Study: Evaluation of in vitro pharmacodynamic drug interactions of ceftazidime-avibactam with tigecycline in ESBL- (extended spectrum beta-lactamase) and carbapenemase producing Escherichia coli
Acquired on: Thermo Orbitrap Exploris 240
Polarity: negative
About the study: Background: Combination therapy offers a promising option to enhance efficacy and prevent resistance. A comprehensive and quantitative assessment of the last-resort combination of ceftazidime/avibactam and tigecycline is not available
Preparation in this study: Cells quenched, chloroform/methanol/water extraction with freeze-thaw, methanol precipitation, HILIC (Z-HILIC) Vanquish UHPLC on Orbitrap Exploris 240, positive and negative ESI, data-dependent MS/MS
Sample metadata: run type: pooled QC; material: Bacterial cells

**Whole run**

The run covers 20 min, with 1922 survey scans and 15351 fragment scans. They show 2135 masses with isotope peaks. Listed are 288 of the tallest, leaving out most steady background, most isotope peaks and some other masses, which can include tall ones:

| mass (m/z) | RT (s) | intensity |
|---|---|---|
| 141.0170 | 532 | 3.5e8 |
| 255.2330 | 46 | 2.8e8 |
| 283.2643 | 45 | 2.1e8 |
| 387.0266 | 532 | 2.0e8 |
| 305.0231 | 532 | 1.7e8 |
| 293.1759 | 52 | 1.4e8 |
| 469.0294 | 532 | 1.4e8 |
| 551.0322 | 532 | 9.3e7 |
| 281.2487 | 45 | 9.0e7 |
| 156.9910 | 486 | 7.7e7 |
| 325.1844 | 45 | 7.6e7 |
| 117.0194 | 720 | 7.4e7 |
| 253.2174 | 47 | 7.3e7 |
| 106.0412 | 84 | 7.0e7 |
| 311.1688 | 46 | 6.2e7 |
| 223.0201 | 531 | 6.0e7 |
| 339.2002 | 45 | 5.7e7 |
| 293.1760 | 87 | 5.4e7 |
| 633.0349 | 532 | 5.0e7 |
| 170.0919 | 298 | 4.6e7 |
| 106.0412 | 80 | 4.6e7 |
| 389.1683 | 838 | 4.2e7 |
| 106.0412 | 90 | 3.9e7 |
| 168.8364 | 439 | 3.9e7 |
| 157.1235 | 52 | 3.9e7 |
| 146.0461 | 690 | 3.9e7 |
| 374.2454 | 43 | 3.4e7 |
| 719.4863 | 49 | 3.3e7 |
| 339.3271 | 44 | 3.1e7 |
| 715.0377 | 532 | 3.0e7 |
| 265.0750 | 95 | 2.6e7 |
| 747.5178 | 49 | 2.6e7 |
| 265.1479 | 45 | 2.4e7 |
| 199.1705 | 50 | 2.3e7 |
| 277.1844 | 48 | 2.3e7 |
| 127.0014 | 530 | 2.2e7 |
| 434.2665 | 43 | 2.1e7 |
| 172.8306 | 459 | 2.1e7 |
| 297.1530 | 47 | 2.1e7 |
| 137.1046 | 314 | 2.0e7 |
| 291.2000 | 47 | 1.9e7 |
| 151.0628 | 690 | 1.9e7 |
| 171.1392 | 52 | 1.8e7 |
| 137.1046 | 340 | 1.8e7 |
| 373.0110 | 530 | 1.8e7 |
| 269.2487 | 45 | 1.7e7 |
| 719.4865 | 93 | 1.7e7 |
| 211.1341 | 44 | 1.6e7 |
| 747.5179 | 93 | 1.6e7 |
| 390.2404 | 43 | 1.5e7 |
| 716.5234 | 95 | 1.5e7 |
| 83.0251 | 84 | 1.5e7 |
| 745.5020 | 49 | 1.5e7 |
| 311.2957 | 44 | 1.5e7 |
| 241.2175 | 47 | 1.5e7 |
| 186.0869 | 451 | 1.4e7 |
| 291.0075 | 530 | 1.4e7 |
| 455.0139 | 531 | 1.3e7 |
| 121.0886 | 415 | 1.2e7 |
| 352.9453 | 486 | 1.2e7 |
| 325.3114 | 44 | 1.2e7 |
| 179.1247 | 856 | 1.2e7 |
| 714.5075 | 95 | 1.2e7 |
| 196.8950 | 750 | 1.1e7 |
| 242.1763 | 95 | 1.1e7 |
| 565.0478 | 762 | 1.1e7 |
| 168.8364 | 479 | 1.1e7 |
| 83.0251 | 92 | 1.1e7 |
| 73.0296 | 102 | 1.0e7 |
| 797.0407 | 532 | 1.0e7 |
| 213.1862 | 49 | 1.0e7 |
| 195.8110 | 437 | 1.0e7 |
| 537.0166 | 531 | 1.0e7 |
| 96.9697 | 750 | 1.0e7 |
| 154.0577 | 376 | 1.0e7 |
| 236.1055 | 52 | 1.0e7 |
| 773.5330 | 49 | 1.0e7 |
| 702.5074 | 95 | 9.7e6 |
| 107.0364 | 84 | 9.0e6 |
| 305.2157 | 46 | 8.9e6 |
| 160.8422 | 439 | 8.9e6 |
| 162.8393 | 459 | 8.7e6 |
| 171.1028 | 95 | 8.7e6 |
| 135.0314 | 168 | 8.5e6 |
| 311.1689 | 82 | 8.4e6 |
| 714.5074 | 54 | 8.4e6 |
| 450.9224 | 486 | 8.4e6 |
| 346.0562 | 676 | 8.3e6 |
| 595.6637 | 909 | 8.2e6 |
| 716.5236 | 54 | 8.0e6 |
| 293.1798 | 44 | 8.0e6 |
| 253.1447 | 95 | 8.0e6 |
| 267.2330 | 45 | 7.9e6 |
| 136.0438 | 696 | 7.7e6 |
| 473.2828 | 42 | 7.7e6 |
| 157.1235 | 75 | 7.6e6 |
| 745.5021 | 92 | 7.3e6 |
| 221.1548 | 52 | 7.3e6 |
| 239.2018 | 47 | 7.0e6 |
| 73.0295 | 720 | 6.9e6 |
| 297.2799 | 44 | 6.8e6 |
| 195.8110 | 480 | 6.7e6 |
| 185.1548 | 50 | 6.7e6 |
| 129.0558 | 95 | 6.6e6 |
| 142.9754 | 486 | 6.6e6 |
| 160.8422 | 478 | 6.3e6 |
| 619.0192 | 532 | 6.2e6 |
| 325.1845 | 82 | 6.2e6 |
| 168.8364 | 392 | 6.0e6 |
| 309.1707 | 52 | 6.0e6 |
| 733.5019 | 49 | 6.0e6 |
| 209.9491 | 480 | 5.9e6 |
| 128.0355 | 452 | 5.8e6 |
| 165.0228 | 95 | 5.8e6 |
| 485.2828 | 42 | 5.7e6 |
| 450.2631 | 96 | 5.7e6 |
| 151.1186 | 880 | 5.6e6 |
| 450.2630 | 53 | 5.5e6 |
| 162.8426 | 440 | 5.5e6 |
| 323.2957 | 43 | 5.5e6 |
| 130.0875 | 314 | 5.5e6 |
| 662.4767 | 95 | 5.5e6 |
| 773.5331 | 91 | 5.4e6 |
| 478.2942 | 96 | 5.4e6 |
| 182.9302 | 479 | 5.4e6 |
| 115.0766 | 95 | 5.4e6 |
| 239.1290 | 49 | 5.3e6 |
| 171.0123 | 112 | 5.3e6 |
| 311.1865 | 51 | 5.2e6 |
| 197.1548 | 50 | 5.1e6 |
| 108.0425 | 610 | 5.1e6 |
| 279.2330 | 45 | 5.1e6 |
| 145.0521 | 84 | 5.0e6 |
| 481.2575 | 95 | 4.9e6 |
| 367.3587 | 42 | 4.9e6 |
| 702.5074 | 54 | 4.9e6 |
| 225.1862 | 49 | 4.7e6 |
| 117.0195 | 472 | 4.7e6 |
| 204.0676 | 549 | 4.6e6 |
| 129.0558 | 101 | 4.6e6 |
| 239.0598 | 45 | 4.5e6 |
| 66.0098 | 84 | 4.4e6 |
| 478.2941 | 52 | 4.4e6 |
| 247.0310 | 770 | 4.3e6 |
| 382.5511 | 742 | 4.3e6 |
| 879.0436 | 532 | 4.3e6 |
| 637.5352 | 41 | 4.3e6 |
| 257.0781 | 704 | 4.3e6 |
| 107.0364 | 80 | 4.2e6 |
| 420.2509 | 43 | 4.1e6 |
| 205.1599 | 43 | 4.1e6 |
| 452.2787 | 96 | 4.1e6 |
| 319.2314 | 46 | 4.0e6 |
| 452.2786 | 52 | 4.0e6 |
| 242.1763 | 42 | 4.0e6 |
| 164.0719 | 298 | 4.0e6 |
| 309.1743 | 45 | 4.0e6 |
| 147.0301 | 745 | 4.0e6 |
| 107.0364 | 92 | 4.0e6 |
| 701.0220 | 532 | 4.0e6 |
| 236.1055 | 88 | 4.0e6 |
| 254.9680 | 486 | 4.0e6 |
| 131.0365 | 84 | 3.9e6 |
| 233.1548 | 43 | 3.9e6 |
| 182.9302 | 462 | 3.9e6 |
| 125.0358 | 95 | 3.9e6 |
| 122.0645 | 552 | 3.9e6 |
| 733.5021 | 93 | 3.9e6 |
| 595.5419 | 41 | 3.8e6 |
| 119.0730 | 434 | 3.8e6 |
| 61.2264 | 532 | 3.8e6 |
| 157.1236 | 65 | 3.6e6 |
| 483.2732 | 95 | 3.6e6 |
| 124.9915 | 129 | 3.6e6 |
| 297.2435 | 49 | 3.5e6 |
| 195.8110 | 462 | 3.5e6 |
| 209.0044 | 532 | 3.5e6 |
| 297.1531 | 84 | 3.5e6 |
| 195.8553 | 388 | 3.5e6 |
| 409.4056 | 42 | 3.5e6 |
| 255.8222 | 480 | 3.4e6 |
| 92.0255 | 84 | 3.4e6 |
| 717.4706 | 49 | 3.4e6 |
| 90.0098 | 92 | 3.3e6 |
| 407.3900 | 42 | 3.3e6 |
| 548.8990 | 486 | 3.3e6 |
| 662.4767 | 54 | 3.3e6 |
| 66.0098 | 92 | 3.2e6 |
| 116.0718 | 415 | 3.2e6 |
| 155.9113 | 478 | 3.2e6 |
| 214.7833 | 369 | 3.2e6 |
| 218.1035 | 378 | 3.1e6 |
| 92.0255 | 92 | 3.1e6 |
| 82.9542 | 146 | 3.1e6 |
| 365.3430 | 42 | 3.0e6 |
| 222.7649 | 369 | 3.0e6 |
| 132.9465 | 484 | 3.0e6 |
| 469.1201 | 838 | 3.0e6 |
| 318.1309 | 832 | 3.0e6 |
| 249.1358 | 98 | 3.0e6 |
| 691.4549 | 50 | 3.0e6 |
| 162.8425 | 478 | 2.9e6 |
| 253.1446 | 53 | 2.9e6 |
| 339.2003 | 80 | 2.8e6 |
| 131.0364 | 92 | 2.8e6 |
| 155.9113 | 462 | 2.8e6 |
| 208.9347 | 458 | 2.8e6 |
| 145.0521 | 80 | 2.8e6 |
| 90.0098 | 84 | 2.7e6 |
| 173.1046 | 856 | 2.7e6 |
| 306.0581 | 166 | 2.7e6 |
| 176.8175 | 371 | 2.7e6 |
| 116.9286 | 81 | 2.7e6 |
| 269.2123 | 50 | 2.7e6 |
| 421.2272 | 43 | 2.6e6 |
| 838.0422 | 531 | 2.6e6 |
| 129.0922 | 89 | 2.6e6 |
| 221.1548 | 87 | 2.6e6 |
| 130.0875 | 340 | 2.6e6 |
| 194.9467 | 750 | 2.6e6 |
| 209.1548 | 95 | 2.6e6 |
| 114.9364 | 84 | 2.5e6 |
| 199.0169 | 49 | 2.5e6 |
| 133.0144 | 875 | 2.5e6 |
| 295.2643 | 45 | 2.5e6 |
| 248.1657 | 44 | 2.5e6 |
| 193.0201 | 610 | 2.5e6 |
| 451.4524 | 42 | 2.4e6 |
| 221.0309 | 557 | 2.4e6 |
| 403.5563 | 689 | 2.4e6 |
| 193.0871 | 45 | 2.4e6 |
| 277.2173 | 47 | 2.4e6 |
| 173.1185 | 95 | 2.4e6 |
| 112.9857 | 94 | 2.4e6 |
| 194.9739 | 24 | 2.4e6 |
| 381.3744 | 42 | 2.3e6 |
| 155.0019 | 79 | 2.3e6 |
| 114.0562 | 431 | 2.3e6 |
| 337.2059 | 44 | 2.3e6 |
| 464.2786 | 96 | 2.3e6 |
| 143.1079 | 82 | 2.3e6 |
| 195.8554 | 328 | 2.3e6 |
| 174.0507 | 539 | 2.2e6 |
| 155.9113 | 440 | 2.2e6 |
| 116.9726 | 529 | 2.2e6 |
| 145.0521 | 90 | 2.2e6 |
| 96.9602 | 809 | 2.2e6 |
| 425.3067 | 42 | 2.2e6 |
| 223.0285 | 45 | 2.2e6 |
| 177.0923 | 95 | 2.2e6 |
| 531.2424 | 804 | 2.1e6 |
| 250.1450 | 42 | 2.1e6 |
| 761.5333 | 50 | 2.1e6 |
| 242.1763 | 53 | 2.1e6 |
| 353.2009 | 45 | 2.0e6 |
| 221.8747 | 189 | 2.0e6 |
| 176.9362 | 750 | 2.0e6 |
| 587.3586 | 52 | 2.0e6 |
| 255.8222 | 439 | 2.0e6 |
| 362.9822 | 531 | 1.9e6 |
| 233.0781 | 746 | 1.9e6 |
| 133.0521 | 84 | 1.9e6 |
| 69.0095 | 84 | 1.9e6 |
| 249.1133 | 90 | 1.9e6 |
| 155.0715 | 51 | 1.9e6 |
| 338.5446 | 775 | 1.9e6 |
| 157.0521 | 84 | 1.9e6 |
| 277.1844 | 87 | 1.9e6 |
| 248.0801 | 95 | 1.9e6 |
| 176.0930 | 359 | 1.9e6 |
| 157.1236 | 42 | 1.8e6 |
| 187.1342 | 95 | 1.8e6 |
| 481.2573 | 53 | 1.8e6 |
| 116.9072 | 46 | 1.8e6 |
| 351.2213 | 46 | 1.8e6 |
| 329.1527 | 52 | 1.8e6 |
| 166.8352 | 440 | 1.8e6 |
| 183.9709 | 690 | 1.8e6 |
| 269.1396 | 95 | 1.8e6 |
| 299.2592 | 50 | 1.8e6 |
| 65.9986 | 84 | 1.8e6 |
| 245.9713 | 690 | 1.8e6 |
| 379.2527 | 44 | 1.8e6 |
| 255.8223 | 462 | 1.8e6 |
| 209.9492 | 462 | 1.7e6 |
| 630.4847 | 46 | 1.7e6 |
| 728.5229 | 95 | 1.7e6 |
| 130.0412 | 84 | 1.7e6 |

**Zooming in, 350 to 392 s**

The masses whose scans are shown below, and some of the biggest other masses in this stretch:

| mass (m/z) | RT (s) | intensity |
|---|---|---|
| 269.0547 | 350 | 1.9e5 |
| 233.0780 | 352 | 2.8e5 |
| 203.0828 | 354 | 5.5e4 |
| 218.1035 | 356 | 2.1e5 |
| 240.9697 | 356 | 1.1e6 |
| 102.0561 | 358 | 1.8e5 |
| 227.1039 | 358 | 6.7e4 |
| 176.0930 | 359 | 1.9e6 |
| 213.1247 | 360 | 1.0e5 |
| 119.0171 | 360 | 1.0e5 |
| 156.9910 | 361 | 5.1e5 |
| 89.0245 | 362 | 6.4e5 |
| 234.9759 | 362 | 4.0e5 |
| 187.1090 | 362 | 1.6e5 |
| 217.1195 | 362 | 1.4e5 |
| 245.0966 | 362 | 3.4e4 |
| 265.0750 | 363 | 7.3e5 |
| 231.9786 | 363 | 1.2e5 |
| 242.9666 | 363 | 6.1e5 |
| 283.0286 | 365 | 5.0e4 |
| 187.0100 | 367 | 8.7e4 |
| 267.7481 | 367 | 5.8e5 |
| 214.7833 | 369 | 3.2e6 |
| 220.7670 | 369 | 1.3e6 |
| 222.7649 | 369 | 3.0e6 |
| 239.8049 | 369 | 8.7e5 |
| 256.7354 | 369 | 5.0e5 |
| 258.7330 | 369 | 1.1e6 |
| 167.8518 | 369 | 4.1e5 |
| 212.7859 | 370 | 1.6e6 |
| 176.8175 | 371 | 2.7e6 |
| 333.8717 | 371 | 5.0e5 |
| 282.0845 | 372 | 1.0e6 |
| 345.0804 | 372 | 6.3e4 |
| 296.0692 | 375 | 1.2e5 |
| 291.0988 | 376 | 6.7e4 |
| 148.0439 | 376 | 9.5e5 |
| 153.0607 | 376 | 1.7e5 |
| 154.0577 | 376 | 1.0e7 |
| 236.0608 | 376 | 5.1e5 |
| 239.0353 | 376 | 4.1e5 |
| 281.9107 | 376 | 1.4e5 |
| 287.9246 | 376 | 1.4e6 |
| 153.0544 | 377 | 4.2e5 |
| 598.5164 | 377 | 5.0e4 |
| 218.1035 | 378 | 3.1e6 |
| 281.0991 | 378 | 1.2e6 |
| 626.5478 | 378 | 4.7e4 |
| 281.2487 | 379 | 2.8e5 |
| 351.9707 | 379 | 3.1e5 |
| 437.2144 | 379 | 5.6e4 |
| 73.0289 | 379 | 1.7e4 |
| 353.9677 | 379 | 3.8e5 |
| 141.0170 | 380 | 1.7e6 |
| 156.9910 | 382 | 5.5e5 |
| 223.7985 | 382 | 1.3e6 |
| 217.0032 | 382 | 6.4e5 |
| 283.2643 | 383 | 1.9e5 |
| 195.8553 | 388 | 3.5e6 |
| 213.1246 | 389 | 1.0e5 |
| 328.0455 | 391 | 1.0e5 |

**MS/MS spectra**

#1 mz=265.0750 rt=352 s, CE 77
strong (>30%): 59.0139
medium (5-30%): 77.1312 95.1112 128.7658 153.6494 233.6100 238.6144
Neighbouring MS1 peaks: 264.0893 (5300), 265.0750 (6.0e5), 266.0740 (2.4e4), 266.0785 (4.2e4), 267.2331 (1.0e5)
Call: Composition C10H17O6S-; not identified further. This scan alone may not settle the call. Some main peaks are unassigned, so the spectrum may be mixed.

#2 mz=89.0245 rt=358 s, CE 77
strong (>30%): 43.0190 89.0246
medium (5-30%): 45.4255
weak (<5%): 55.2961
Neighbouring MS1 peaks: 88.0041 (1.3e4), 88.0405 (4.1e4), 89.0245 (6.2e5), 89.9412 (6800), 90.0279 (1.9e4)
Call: Composition C3H5O3-; not identified further. This scan alone may not settle the call. Confidence 0.98.
Annotated peaks: 89.0246: C3H5O3- precursor | 43.0190: C2H3O-

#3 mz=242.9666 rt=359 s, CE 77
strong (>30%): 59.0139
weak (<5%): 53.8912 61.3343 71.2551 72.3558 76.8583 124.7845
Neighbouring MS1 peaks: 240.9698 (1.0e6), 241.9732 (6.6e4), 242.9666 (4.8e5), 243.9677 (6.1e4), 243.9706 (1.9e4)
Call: Likely formula C9H9BrO3 ([M-H]-, ion C9H8BrO3-). This scan alone may not settle the call. Confidence 0.82.
Annotated peaks: 59.0139: C2H3O2-
Possible structures for C9H9BrO3 [M-H]- (probability): (3-bromo-4-hydroxyphenyl)methyl acetate, CC(=O)OCc1ccc(O)c(Br)c1 15% | (3-bromo-2-hydroxyphenyl)methyl acetate, CC(=O)OCc1cccc(Br)c1O 3% | not listed 82%

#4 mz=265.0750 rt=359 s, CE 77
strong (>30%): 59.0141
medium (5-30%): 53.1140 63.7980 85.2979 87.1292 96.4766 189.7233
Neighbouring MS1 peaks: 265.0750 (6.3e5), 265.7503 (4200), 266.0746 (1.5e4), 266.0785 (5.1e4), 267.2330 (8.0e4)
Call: Composition C10H17O6S-; not identified further. This scan alone may not settle the call. Some main peaks are unassigned, so the spectrum may be mixed.

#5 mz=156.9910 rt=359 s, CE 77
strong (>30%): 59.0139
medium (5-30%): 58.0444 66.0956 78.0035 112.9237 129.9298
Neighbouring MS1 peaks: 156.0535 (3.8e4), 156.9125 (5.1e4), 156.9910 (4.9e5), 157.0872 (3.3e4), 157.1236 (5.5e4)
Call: Neutral losses: H3PO4 to 59.0139.

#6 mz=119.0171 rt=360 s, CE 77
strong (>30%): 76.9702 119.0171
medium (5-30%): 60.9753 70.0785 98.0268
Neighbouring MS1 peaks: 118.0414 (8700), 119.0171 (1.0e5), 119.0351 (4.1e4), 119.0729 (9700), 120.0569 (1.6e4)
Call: Likely formula C4H8O2S ([M-H]-, ion C4H7O2S-). Confidence 0.72.
Annotated peaks: 119.0171: C4H7O2S- precursor | 76.9702: CHO2S- | 60.9753: CHOS-
Possible structures for C4H8O2S [M-H]- (probability): Allyl methyl sulfone, C=CCS(C)(=O)=O 14% | not listed 86%

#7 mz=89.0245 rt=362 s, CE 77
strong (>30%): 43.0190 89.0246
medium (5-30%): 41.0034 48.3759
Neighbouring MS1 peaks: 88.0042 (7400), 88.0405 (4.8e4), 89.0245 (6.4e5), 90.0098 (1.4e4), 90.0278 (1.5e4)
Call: Composition C3H5O3-; not identified further. Confidence 1.00.
Annotated peaks: 89.0246: C3H5O3- precursor | 43.0190: C2H3O- | 41.0034: C2HO-

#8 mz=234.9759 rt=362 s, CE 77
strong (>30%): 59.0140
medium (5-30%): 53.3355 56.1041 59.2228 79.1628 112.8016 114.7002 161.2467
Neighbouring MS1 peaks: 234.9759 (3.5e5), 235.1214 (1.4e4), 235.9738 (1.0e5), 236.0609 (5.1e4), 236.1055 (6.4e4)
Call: Likely inorganic or metal-containing ion. This scan alone may not settle the call. Confidence 0.78.

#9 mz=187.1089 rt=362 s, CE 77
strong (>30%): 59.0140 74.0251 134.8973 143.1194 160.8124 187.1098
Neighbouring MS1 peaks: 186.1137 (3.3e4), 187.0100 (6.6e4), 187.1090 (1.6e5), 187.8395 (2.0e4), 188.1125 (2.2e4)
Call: Likely formula C8H16N2O3 ([M-H]-, ion C8H15N2O3-). Confidence 0.90. Likely class: Carboxylic acids and derivatives.
Annotated peaks: 187.1098: C8H15N2O3- precursor | 143.1194: C7H15N2O- | 74.0251: C2H4NO2- | 59.0140: C2H3O2-
Possible structures for C8H16N2O3 [M-H]- (probability): CN(C)CCCC(=O)NCC(=O)O (in silico) 10% | isoleucylglycine, CCC(C)C(N)C(=O)NCC(=O)O 7% | not listed 83%

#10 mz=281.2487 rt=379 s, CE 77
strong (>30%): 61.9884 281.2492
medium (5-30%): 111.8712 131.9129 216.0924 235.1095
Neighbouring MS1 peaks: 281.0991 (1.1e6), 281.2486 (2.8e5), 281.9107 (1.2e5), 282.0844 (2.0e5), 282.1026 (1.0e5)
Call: Composition C18H33O2-; not identified further. The spectrum may be mixed.

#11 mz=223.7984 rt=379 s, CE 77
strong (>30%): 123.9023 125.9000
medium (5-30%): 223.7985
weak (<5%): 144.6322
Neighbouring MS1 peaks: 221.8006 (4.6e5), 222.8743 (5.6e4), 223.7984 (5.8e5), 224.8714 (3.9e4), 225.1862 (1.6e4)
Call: Likely inorganic or metal-containing ion. This scan alone may not settle the call. Confidence 0.78.

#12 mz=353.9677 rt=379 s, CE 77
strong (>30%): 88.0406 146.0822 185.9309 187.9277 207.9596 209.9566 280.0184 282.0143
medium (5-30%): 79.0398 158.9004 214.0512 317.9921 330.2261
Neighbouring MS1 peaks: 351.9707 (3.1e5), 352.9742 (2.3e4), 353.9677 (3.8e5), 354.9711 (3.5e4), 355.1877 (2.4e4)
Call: Neutral losses: HCl to 317.9921.

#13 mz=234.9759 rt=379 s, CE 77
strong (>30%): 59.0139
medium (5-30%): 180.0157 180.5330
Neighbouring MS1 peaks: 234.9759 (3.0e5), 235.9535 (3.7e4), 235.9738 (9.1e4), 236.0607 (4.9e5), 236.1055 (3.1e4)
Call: Likely inorganic or metal-containing ion. This scan alone may not settle the call. Confidence 0.78.

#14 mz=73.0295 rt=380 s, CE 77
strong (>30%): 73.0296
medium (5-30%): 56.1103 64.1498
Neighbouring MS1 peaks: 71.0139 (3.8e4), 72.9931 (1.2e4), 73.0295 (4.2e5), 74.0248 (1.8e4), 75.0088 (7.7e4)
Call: Composition C3H5O2-; not identified further. This scan alone may not settle the call.

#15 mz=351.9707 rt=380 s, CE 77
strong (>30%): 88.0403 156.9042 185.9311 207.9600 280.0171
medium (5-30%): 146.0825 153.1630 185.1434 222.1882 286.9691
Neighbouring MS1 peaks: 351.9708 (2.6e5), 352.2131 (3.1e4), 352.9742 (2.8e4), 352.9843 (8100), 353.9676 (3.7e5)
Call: Likely inorganic or metal-containing ion. This scan alone may not settle the call. Confidence 0.78.

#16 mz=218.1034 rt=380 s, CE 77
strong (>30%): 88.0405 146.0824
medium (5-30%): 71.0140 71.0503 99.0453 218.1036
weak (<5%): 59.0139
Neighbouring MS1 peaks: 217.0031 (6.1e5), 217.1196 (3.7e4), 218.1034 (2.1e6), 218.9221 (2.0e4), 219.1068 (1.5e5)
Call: [M-H]- of pantothenic acid (C9H17NO5); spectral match. CC(C)(CO)C(O)C(=O)NCCC(=O)O. Class: Organic oxygen compounds / Organooxygen compounds.
Annotated peaks: 218.1036: C9H16NO5- precursor | 146.0824: C6H12NO3- | 99.0453: C5H7O2- | 88.0405: C3H6NO2- | 71.0503: C4H7O- | 71.0140: C3H3O2- | 59.0139: C2H3O2- acetate or sugar cross-ring ion

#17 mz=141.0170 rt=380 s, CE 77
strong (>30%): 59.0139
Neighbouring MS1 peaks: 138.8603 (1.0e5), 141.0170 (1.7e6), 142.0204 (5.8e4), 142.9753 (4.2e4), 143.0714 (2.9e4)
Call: Best ion formula, uncertain: C4H6NaO4-. Another ion of the same compound would help confirm this. Confidence 0.88.
Annotated peaks: 59.0139: C2H3O2-

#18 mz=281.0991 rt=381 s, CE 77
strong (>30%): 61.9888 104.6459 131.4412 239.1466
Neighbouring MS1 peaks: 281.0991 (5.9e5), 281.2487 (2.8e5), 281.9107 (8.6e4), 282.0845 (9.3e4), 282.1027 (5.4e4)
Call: Elutes with scan 16, and together they fit one molecule, C9H17NO5, as [M-H]- there and [M+NO3]- here. The ion is then C9H17N2O8-.

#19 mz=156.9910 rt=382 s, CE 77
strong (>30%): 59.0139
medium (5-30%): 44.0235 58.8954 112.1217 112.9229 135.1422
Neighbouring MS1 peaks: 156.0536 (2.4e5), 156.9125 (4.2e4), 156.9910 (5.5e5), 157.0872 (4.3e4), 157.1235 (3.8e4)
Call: Neutral losses: H3PO4 to 59.0139.

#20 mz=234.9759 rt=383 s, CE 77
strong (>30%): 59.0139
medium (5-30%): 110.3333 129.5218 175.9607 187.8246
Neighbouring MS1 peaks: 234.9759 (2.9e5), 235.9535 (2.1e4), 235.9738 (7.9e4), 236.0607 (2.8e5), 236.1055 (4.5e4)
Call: Likely inorganic or metal-containing ion. This scan alone may not settle the call. Confidence 0.78.

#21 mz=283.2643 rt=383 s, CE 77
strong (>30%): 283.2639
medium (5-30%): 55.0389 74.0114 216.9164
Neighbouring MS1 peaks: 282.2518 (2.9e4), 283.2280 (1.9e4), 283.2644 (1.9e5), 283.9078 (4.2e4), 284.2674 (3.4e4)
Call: Composition C18H35O2-; not identified further.

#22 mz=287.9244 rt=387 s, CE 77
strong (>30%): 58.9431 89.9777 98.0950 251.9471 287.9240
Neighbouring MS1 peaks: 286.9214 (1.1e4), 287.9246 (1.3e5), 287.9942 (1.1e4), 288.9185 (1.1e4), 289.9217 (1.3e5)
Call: Likely inorganic or metal-containing ion. Confidence 0.65.

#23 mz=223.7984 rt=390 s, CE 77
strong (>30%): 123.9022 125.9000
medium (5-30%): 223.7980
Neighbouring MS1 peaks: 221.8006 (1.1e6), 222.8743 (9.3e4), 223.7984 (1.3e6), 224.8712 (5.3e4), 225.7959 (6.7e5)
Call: Likely inorganic or metal-containing ion. This scan alone may not settle the call. Confidence 0.78.

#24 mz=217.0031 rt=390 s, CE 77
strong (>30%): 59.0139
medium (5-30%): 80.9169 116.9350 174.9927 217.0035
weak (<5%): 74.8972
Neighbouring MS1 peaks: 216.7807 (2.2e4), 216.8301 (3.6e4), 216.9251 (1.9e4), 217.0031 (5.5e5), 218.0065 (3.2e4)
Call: Neutral losses: C2H2O to 174.9927. Tentative formulas, best first: C4H11O6P2- 0.13.

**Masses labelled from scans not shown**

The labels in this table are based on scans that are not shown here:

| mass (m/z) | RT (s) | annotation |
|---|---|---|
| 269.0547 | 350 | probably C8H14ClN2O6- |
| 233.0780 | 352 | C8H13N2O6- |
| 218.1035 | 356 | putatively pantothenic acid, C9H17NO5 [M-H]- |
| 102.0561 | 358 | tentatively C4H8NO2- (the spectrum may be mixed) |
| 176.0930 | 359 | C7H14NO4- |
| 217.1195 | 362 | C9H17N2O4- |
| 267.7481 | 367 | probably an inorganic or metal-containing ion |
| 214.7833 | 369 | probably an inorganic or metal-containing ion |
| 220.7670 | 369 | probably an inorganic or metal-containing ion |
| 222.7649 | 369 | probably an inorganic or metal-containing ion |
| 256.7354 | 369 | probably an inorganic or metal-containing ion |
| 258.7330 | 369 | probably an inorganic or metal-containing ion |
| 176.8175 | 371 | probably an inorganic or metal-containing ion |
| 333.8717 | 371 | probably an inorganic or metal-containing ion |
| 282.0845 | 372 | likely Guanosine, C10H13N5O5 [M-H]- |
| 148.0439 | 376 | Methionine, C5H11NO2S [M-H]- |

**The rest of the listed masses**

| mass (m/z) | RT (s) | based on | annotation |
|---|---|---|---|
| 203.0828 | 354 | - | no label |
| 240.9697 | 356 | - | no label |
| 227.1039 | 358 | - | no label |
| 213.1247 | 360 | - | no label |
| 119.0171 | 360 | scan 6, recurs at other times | probably C4H8O2S [M-H]- (perhaps background, or a peak's tail) |
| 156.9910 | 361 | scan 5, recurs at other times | no label (perhaps background, or a peak's tail) |
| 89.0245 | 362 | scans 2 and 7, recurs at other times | probably C3H5O3- (perhaps background, or a peak's tail) |
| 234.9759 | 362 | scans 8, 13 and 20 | probably an inorganic or metal-containing ion |
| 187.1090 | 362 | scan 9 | probably C8H16N2O3 [M-H]- |
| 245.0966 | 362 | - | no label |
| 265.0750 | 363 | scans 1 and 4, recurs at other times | probably C10H17O6S- (the spectrum may be mixed) (perhaps background, or a peak's tail) |
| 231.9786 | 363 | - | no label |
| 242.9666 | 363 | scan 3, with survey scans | probably an isotope peak of 240.9697, and not the ion that its scan alone suggests |
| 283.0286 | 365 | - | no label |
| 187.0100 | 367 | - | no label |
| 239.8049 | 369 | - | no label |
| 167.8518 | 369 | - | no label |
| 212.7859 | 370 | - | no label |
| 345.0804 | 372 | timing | probably [M+NO3]- of the molecule that gives 282.0845 (likely Guanosine) |
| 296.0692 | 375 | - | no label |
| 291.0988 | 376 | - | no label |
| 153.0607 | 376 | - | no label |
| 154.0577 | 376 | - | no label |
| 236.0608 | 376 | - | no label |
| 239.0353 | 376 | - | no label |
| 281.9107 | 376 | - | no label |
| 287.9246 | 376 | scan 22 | probably an inorganic or metal-containing ion |
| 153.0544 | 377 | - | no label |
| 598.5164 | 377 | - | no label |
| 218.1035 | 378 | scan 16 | putatively pantothenic acid, C9H17NO5 [M-H]- |
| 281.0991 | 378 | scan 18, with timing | probably [M+NO3]- of the molecule that gives 218.1035 (putatively pantothenic acid) |
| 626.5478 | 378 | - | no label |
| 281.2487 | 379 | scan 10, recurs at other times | probably C18H33O2- (the spectrum may be mixed) (perhaps background, or a peak's tail) |
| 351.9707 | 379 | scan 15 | probably an inorganic or metal-containing ion |
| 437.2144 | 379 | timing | probably [2M-H]- of the molecule that gives 218.1035 (putatively pantothenic acid) |
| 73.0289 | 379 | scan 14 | probably C3H5O2- |
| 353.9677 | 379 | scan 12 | no label |
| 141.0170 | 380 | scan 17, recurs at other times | tentatively C4H6NaO4- (perhaps background, or a peak's tail) |
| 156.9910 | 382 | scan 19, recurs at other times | no label (perhaps background, or a peak's tail) |
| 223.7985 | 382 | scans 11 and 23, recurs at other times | probably an inorganic or metal-containing ion (perhaps background, or a peak's tail) |
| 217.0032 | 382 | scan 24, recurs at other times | no label (perhaps background, or a peak's tail) |
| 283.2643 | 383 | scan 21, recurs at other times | probably C18H35O2- (perhaps background, or a peak's tail) |
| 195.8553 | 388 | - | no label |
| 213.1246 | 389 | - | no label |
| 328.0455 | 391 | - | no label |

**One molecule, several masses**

- At 372 s, 2 masses probably come from one molecule, likely Guanosine (C10H13N5O5): 282.0845 [M-H]- and 345.0804 [M+NO3]-.
- At 378 s, 3 masses probably come from one molecule, putatively pantothenic acid (C9H17NO5): 218.1035 [M-H]-, 281.0991 [M+NO3]- and 437.2144 [2M-H]-.